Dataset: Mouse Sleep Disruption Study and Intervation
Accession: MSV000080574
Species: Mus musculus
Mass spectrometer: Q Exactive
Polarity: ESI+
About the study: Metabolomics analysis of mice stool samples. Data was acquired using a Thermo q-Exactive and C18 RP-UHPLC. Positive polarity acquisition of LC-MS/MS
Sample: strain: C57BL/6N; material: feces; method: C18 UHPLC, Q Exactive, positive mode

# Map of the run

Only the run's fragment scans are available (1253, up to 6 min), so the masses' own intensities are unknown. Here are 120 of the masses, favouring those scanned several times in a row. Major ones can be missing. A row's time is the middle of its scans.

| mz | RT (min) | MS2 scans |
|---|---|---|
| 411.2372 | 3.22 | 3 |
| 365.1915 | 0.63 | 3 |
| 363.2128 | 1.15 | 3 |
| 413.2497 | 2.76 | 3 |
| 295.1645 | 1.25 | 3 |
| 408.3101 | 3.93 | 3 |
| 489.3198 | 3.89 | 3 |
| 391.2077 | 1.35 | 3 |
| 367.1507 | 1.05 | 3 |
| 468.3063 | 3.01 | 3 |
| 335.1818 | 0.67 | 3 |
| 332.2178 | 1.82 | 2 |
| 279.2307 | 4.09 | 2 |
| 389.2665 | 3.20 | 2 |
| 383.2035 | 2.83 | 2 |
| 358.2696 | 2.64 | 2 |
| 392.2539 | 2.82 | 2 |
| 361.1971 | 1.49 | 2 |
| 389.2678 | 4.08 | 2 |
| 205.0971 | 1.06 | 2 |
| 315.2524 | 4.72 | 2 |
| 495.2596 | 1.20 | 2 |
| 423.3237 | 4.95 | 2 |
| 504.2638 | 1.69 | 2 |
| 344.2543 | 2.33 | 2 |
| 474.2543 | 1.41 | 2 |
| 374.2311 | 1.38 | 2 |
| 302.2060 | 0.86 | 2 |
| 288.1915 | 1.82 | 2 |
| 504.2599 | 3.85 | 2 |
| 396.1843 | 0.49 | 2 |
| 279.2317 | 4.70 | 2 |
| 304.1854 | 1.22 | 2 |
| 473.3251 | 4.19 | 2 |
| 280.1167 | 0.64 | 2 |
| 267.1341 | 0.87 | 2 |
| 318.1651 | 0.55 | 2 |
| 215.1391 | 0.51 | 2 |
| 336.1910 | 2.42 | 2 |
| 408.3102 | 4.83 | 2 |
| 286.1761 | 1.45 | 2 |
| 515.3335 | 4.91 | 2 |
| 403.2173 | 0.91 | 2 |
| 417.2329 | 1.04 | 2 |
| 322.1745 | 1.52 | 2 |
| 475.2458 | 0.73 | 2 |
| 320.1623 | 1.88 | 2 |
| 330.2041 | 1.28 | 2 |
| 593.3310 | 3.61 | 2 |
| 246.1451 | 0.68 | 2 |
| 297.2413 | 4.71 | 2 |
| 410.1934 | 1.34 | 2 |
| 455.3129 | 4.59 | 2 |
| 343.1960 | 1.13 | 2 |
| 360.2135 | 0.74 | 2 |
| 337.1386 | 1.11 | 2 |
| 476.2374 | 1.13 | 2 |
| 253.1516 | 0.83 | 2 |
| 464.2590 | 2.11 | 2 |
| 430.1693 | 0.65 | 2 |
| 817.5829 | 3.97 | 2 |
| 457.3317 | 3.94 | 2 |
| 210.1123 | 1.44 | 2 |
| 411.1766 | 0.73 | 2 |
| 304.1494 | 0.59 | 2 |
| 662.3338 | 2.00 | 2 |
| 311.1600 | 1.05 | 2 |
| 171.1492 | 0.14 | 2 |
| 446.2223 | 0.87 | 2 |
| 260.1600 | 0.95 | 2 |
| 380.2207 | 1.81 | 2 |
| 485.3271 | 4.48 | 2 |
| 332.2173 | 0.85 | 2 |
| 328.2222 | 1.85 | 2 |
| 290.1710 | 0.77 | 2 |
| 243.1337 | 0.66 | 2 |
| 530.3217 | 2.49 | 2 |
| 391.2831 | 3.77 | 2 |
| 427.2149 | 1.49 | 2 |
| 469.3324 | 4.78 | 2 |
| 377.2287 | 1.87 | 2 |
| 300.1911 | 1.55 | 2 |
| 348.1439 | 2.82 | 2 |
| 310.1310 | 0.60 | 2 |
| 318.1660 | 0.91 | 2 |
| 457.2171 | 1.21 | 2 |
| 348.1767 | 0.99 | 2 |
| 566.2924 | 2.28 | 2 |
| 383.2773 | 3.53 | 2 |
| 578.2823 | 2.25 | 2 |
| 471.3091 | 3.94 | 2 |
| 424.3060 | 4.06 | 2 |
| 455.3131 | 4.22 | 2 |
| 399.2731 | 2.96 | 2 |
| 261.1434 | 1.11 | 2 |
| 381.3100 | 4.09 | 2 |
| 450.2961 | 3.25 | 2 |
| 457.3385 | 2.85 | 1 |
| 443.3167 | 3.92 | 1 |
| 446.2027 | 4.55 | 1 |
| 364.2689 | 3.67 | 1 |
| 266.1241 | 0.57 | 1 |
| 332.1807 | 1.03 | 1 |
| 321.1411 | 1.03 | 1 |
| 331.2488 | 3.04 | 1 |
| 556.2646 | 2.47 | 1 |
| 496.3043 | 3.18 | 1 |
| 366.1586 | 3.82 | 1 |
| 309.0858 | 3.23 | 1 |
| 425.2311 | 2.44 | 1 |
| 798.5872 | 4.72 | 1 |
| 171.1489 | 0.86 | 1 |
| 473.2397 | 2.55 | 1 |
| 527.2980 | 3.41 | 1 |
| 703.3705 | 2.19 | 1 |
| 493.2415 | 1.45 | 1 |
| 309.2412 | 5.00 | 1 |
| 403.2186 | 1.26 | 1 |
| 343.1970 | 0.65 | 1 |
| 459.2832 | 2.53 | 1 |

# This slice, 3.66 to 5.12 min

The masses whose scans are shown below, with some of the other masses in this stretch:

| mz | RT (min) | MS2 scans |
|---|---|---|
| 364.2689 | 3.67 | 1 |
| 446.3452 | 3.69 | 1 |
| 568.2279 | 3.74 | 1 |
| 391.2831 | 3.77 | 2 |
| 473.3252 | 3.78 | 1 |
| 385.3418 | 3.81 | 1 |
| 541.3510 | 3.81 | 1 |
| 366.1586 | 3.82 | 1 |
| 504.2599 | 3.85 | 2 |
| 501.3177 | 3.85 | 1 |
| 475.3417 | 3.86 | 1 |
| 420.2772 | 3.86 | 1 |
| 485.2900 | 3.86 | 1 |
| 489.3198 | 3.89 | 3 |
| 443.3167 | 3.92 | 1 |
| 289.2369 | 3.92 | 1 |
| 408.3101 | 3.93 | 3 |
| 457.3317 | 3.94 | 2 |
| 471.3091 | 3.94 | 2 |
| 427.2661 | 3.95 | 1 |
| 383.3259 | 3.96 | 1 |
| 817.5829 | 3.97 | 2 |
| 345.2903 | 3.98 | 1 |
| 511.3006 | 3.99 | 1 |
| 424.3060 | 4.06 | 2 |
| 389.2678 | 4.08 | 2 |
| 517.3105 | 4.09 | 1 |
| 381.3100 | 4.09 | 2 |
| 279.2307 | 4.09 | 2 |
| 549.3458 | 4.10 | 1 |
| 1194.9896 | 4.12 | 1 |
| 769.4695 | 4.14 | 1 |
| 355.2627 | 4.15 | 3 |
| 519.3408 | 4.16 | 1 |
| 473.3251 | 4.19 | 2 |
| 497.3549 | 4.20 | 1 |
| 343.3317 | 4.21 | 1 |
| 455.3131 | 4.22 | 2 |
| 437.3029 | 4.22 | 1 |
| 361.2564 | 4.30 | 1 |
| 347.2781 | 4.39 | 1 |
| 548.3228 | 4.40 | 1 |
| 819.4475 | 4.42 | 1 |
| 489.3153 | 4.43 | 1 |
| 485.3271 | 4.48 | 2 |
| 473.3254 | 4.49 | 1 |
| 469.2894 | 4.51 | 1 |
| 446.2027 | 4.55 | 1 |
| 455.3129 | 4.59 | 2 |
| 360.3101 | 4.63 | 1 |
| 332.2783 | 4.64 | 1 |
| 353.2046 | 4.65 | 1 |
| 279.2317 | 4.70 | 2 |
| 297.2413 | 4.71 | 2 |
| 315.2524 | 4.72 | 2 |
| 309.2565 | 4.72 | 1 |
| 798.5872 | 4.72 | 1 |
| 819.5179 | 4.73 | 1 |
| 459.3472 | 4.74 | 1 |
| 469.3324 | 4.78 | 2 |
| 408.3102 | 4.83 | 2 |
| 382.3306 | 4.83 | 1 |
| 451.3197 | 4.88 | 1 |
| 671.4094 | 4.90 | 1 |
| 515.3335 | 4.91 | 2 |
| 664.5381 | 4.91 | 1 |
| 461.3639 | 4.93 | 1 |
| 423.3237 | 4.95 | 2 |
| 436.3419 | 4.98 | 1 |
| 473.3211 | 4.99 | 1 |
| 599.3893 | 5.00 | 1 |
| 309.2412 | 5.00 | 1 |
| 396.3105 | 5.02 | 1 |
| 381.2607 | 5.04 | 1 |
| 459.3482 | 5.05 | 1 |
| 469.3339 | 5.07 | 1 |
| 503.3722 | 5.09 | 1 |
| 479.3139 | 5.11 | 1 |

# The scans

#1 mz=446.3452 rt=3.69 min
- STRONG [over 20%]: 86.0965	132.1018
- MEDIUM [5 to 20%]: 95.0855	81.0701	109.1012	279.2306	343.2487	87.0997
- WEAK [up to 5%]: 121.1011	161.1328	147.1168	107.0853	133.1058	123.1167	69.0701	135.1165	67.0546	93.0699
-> Likely formula C24H47NO6 ([M+H]+, ion C24H48NO6+).
Candidates for C24H47NO6 [M+H]+, with the chance of each: CC(C)CC(NC(=O)CCCCCCCC(O)C(O)CCCCCCCCO)C(=O)O (in silico) (0.11); CCC(C)C(NC(=O)CCCCCCCC(O)C(O)CCCCCCCCO)C(=O)O (in silico) (0.08); not listed (0.81)

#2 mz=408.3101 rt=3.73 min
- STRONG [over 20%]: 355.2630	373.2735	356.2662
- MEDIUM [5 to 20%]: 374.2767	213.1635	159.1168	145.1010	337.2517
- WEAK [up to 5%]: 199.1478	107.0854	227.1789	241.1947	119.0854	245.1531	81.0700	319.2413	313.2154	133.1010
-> Mass differences fit H2O + NH3 to 373.2735. [M+NH4]+ of C24H38O4; a weak lead is 7alpha-hydroxy-3-oxo-5beta-cholan-24-oate, CC(CCC(=O)O)C1CCC2C3C(O)CC4CC(=O)CCC4(C)C3CCC12C or something close to it. Class: Steroids and steroid derivatives.

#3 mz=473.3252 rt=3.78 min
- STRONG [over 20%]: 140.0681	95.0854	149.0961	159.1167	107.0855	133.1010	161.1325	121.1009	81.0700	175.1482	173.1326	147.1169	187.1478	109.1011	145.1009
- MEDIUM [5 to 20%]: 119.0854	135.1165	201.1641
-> Low-mass fragments fit 161.1325 C12H17+, 159.1167 C12H15+, 133.1010 C10H13+, 107.0855 C8H11+, 95.0854 C7H11+.

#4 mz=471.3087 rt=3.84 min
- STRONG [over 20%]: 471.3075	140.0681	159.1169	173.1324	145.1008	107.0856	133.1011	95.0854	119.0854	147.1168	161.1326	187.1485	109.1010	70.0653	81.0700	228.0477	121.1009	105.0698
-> Low-mass fragments fit 173.1324 C13H17+, 159.1169 C12H15+, 145.1008 C11H13+, 133.1011 C10H13+, 107.0856 C8H11+.

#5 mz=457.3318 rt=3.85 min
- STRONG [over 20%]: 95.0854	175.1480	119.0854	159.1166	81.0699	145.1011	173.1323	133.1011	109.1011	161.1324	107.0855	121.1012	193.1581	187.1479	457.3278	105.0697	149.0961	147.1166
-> Low-mass fragments fit 159.1166 C12H15+, 145.1011 C11H13+, 119.0854 C9H11+, 95.0854 C7H11+, 81.0699 C6H9+.

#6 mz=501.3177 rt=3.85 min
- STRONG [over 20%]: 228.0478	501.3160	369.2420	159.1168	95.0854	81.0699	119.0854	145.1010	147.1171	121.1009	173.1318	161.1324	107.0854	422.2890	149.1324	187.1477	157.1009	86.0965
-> Low-mass fragments fit 159.1168 C12H15+, 145.1010 C11H13+, 119.0854 C9H11+, 95.0854 C7H11+, 81.0699 C6H9+.

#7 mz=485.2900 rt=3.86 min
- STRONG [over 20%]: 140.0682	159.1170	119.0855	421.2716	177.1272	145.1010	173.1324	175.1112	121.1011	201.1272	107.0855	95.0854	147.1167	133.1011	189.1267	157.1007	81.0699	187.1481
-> Low-mass fragments fit 173.1324 C13H17+, 159.1170 C12H15+, 145.1010 C11H13+, 121.1011 C9H13+, 119.0855 C9H11+.

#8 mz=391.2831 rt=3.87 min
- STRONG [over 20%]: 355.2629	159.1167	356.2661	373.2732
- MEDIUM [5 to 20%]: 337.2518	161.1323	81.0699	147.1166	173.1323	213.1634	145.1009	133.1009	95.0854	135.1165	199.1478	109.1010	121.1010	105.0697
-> Mass differences fit H2O to 373.2732, 2 H2O to 355.2629, 3 H2O to 337.2518. [M+H-H2O]+ of C24H40O5; probably cholic acid, CC(CCC(=O)O)C1CCC2C3C(O)CC4CC(O)CCC4(C)C3CC(O)C12C or a near isomer. Class: Steroids and steroid derivatives.
Candidates, with the chance of each: cholic acid, CC(CCC(=O)O)C1CCC2C3C(O)CC4CC(O)CCC4(C)C3CC(O)C12C as [M+H-H2O]+ (0.35); CC(CCC(=O)O)C1CCC2C3CCC4CC(O)CCC4(C)C34OC4CC12C as [M+H]+ (0.04); 3beta-Hydroxy-11-oxo-5beta-cholan-24-oic Acid, CC(CCC(=O)O)C1CCC2C3CCC4CC(O)CCC4(C)C3C(=O)CC12C as [M+H]+ (0.04); CC(CCC(=O)O)C1CCC2C3C(O)CC4CC(O)CCC4(C)C3C(O)CC12C as [M+H-H2O]+ (0.04); 3alpha,12alpha,15alpha-Trihydroxy-5beta-cholan-24-oic Acid, CC(CCC(=O)O)C1CC(O)C2C3CCC4CC(O)CCC4(C)C3CC(O)C12C as [M+H-H2O]+ (0.04); not listed (0.49)

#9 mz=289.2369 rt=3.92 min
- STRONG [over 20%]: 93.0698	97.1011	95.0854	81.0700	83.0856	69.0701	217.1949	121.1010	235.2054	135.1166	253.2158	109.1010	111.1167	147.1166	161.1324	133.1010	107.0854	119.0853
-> Level 3: related to FA 18:1;O2, with -C2H2 (-26.0157 Da). That gives C16H32O4 ([M+H]+). The formula is firmer than the structure.

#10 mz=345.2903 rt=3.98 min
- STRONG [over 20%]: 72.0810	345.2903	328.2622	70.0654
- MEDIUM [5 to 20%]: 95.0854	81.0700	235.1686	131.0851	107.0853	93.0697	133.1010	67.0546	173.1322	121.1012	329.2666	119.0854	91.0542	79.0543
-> Tentative composition C22H37N2O+.

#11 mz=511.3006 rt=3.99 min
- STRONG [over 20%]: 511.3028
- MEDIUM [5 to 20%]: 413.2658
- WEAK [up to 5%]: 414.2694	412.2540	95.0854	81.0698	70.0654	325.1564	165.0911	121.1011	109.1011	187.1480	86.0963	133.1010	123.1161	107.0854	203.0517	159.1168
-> Likely formula C29H44O6 ([M+Na]+, ion C29H44NaO6+).

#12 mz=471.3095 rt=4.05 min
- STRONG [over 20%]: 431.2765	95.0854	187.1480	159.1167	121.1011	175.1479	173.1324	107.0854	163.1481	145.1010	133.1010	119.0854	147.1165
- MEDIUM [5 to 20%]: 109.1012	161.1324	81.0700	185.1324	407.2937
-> Mass differences fit CH2O2 + H2O to 407.2937. Likely formula C29H42O5 ([M+H]+, ion C29H43O5+).

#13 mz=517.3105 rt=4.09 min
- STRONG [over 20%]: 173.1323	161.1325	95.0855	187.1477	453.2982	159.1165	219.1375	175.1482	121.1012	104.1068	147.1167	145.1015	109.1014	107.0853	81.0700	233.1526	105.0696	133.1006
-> Likely formula C30H44O7 ([M+H]+, ion C30H45O7+).

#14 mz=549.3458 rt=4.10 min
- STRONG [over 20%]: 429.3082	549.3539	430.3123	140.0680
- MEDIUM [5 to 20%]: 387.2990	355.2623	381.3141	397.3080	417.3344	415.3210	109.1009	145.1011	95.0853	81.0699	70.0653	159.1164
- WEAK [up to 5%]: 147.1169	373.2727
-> Low-mass fragments fit 145.1011 C11H13+, 109.1009 C8H13+, 95.0853 C7H11+, 81.0699 C6H9+, 70.0653 C4H8N+.

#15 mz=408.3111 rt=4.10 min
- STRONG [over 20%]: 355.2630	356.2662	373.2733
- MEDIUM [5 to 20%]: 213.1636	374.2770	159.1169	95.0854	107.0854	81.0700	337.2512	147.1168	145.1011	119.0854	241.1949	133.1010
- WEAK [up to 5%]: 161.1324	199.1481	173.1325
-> Mass differences fit H2O + NH3 to 373.2733. [M+NH4]+ of C24H38O4; a weak lead is 7alpha-hydroxy-3-oxo-5beta-cholan-24-oate, CC(CCC(=O)O)C1CCC2C3C(O)CC4CC(=O)CCC4(C)C3CCC12C or something close to it. Class: Steroids and steroid derivatives.

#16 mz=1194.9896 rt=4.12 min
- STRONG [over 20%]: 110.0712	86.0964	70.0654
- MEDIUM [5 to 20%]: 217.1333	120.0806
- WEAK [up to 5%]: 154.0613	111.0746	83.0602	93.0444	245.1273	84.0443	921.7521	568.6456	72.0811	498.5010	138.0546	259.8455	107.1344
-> Low-mass fragments fit 86.0964 C5H12N+, 70.0654 C4H8N+. Possible markers: 86.0964 (leucine or isoleucine immonium), 70.0654 (proline immonium).

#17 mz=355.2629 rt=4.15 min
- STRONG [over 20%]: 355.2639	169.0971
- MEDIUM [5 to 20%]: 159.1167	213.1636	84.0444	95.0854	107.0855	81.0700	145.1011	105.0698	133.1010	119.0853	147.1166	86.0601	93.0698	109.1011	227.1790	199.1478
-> Tentative composition C24H35O2+. Possibly formed in the source.

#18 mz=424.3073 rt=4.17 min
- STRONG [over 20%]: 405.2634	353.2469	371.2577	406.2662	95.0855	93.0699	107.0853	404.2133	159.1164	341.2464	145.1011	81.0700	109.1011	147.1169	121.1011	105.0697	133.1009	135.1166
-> Likely formula C24H38O5 ([M+NH4]+, ion C24H42NO5+). Class: Steroids and steroid derivatives.
Candidates for C24H38O5 [M+NH4]+, with the chance of each: 3-Dehydrocholic acid, CC(CCC(=O)O)C1CCC2C3C(O)CC4CC(=O)CCC4(C)C3CC(O)C12C (0.16); not listed (0.84)

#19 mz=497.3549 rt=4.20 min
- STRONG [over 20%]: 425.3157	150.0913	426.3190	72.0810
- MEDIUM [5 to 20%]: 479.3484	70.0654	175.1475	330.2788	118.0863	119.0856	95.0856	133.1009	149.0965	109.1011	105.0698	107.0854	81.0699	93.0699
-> Tentative composition C27H49N2O6+.

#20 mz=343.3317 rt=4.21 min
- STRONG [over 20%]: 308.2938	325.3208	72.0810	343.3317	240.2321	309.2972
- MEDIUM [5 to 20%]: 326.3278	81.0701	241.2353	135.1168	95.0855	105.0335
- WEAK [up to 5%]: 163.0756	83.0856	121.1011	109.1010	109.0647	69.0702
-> Likely formula C20H42N2O2 ([M+H]+, ion C20H43N2O2+).
Candidates for C20H42N2O2 [M+H]+, with the chance of each: CCCCCCCC(O)CCCCCCCC(=O)NCCCCN (in silico) (0.04); CCCCCCCCC(O)CCCCCCC(=O)NCCCCN (in silico) (0.03); CCCCCCCCCC(O)CCCCCC(=O)NCCCCN (in silico) (0.03); NCCCCNC(=O)CCCCCCCCCCCCCCCO (in silico) (0.03); not listed (0.87)

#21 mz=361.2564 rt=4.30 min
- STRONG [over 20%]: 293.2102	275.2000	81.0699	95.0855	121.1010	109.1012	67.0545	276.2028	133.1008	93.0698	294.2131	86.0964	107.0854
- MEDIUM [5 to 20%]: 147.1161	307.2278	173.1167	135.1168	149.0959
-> Low-mass fragments fit 121.1010 C9H13+, 109.1012 C8H13+, 95.0855 C7H11+, 81.0699 C6H9+, 67.0545 C5H7+.

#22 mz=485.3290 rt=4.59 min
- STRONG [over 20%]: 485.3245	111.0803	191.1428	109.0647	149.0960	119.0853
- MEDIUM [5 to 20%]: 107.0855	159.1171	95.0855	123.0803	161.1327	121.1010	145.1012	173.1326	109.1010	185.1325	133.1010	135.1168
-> Tentative composition C30H45O5+. A better scan would help confirm this.

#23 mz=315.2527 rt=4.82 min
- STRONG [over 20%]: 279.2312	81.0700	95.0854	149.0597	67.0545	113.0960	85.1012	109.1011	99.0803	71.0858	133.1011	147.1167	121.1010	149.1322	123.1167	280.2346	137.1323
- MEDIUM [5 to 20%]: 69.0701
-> Mass differences fit 2 H2O to 279.2312. A weak lead: FA 18:1;O2, C18H34O4, [M+H]+.

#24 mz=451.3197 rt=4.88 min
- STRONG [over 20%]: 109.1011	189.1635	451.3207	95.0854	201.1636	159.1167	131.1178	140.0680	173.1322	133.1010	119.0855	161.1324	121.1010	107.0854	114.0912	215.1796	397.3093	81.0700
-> The ion is C30H43O3+.

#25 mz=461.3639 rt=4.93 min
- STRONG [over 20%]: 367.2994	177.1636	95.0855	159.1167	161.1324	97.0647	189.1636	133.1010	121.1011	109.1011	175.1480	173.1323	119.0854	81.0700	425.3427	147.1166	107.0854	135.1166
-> Likely formula C29H48O4 ([M+H]+, ion C29H49O4+).

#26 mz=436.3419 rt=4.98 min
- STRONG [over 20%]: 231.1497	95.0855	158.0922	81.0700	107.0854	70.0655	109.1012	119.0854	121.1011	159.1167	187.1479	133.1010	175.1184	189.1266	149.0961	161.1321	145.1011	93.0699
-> Tentative composition C26H46NO4+.

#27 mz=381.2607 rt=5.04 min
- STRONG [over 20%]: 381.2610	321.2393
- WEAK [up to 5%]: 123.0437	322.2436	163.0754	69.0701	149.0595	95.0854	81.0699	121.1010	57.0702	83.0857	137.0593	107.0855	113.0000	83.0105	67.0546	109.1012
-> The ion is C20H38NaO5+. This ion alone may not settle the call.

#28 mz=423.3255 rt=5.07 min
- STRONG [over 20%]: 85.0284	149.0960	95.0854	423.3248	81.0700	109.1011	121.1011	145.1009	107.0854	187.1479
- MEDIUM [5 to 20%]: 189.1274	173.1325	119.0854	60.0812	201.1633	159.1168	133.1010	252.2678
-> Tentative composition C29H43O2+. This ion alone may not settle the call.

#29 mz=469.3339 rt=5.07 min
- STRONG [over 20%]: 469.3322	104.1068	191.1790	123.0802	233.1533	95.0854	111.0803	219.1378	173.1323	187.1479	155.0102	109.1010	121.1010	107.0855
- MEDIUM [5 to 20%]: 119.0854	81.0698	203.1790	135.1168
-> Low-mass fragments fit 173.1323 C13H17+, 121.1010 C9H13+, 109.1010 C8H13+, 104.1068 C5H14NO+, 95.0854 C7H11+. Possible markers: 104.1068 (choline).

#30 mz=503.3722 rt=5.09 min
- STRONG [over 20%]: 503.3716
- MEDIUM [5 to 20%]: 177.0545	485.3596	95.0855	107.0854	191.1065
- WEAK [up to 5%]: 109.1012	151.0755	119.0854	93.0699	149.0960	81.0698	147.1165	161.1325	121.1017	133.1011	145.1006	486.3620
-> Precursor ion composition C31H51O5+; no structure assigned.

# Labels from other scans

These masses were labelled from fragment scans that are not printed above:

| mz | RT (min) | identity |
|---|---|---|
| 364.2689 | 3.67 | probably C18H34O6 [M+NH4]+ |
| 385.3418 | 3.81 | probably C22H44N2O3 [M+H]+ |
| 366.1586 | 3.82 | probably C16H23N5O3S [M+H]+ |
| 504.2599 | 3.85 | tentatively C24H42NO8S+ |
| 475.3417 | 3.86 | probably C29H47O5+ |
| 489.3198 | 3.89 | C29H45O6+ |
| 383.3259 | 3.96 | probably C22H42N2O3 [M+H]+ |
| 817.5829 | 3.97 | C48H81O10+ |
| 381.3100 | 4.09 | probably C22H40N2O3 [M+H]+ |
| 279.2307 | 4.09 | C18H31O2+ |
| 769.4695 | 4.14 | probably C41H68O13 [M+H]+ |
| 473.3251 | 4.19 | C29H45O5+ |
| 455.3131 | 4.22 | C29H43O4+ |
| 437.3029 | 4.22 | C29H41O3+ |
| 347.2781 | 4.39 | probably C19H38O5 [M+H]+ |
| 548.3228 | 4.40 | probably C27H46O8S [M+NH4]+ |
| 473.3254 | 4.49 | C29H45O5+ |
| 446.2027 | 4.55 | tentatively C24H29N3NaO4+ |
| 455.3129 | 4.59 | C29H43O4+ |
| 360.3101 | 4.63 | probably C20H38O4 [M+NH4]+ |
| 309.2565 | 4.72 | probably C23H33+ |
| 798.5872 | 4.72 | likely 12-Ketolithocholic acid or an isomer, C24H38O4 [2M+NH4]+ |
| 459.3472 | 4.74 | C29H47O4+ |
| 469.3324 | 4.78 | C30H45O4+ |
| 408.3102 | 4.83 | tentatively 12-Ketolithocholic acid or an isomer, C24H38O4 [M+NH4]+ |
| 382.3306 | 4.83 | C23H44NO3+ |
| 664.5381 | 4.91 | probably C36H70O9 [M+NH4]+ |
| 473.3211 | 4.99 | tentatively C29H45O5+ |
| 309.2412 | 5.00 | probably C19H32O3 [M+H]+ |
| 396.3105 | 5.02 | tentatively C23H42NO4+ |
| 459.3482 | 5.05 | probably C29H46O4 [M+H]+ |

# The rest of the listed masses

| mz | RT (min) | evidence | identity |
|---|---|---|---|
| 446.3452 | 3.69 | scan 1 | probably C24H47NO6 [M+H]+ |
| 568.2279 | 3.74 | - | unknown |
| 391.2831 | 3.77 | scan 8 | likely cholic acid or an isomer, C24H40O5 [M+H-H2O]+ |
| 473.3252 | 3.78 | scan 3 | unknown |
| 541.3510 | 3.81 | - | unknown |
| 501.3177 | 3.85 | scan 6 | unknown |
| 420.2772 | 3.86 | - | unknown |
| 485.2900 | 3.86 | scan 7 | unknown |
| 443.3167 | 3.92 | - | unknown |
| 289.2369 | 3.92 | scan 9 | probably C16H32O4 [M+H]+ |
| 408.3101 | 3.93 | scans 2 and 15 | tentatively 7alpha-hydroxy-3-oxo-5beta-cholan-24-oate or an isomer, C24H38O4 [M+NH4]+ |
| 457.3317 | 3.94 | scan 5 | unknown |
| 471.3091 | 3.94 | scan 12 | probably C29H42O5 [M+H]+ |
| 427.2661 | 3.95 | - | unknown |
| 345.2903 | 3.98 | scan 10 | tentatively C22H37N2O+ |
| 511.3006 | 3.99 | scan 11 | probably C29H44O6 [M+Na]+ |
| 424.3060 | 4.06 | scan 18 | probably C24H38O5 [M+NH4]+ |
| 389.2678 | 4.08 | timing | probably [M+H-H2O]+ of the molecule that gives 424.3060 (C24H38O5) |
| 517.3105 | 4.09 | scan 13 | probably C30H44O7 [M+H]+ |
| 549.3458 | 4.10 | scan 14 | unknown |
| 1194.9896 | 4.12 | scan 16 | unknown |
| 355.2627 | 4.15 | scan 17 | tentatively C24H35O2+ |
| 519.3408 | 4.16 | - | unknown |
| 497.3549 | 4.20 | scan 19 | tentatively C27H49N2O6+ |
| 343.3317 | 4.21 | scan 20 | probably C20H42N2O2 [M+H]+ |
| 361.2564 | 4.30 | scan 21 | unknown |
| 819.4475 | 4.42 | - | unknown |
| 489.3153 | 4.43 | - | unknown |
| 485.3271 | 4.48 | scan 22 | tentatively C30H45O5+ |
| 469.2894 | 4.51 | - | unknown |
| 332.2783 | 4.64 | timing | probably [M+NH4]+ of the molecule that gives 315.2524 (tentatively FA 18:1;O2) |
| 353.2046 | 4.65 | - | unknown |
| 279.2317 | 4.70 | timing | probably [M+H-2H2O]+ of the molecule that gives 315.2524 (tentatively FA 18:1;O2) |
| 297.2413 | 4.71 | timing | probably [M+H-H2O]+ of the molecule that gives 315.2524 (tentatively FA 18:1;O2) |
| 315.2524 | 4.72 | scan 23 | tentatively FA 18:1;O2, C18H34O4 [M+H]+ |
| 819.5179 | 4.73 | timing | probably [2M+K]+ of the molecule that gives 798.5872 (likely 12-Ketolithocholic acid or an isomer) |
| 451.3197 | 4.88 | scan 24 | C30H43O3+ |
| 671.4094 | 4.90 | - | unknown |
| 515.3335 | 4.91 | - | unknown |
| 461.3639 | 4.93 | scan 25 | probably C29H48O4 [M+H]+ |
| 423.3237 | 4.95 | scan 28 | tentatively C29H43O2+ |
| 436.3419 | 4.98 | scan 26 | tentatively C26H46NO4+ |
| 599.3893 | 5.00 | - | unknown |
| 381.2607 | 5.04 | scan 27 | probably C20H38NaO5+ |
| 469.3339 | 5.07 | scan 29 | unknown |
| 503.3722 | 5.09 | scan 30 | C31H51O5+ |
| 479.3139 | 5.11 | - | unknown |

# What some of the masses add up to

- At 4.06 min, 2 masses probably come from one molecule, C24H38O5: 424.3060 [M+NH4]+ and 389.2678 [M+H-H2O]+.
- At 4.72 min, 4 masses probably come from one molecule, tentatively FA 18:1;O2 (C18H34O4): 315.2524 [M+H]+, 332.2783 [M+NH4]+, 297.2413 [M+H-H2O]+ and 279.2317 [M+H-2H2O]+.
- At 4.72 min, 2 masses probably come from one molecule, likely 12-Ketolithocholic acid or an isomer (C24H38O4): 798.5872 [2M+NH4]+ and 819.5179 [2M+K]+.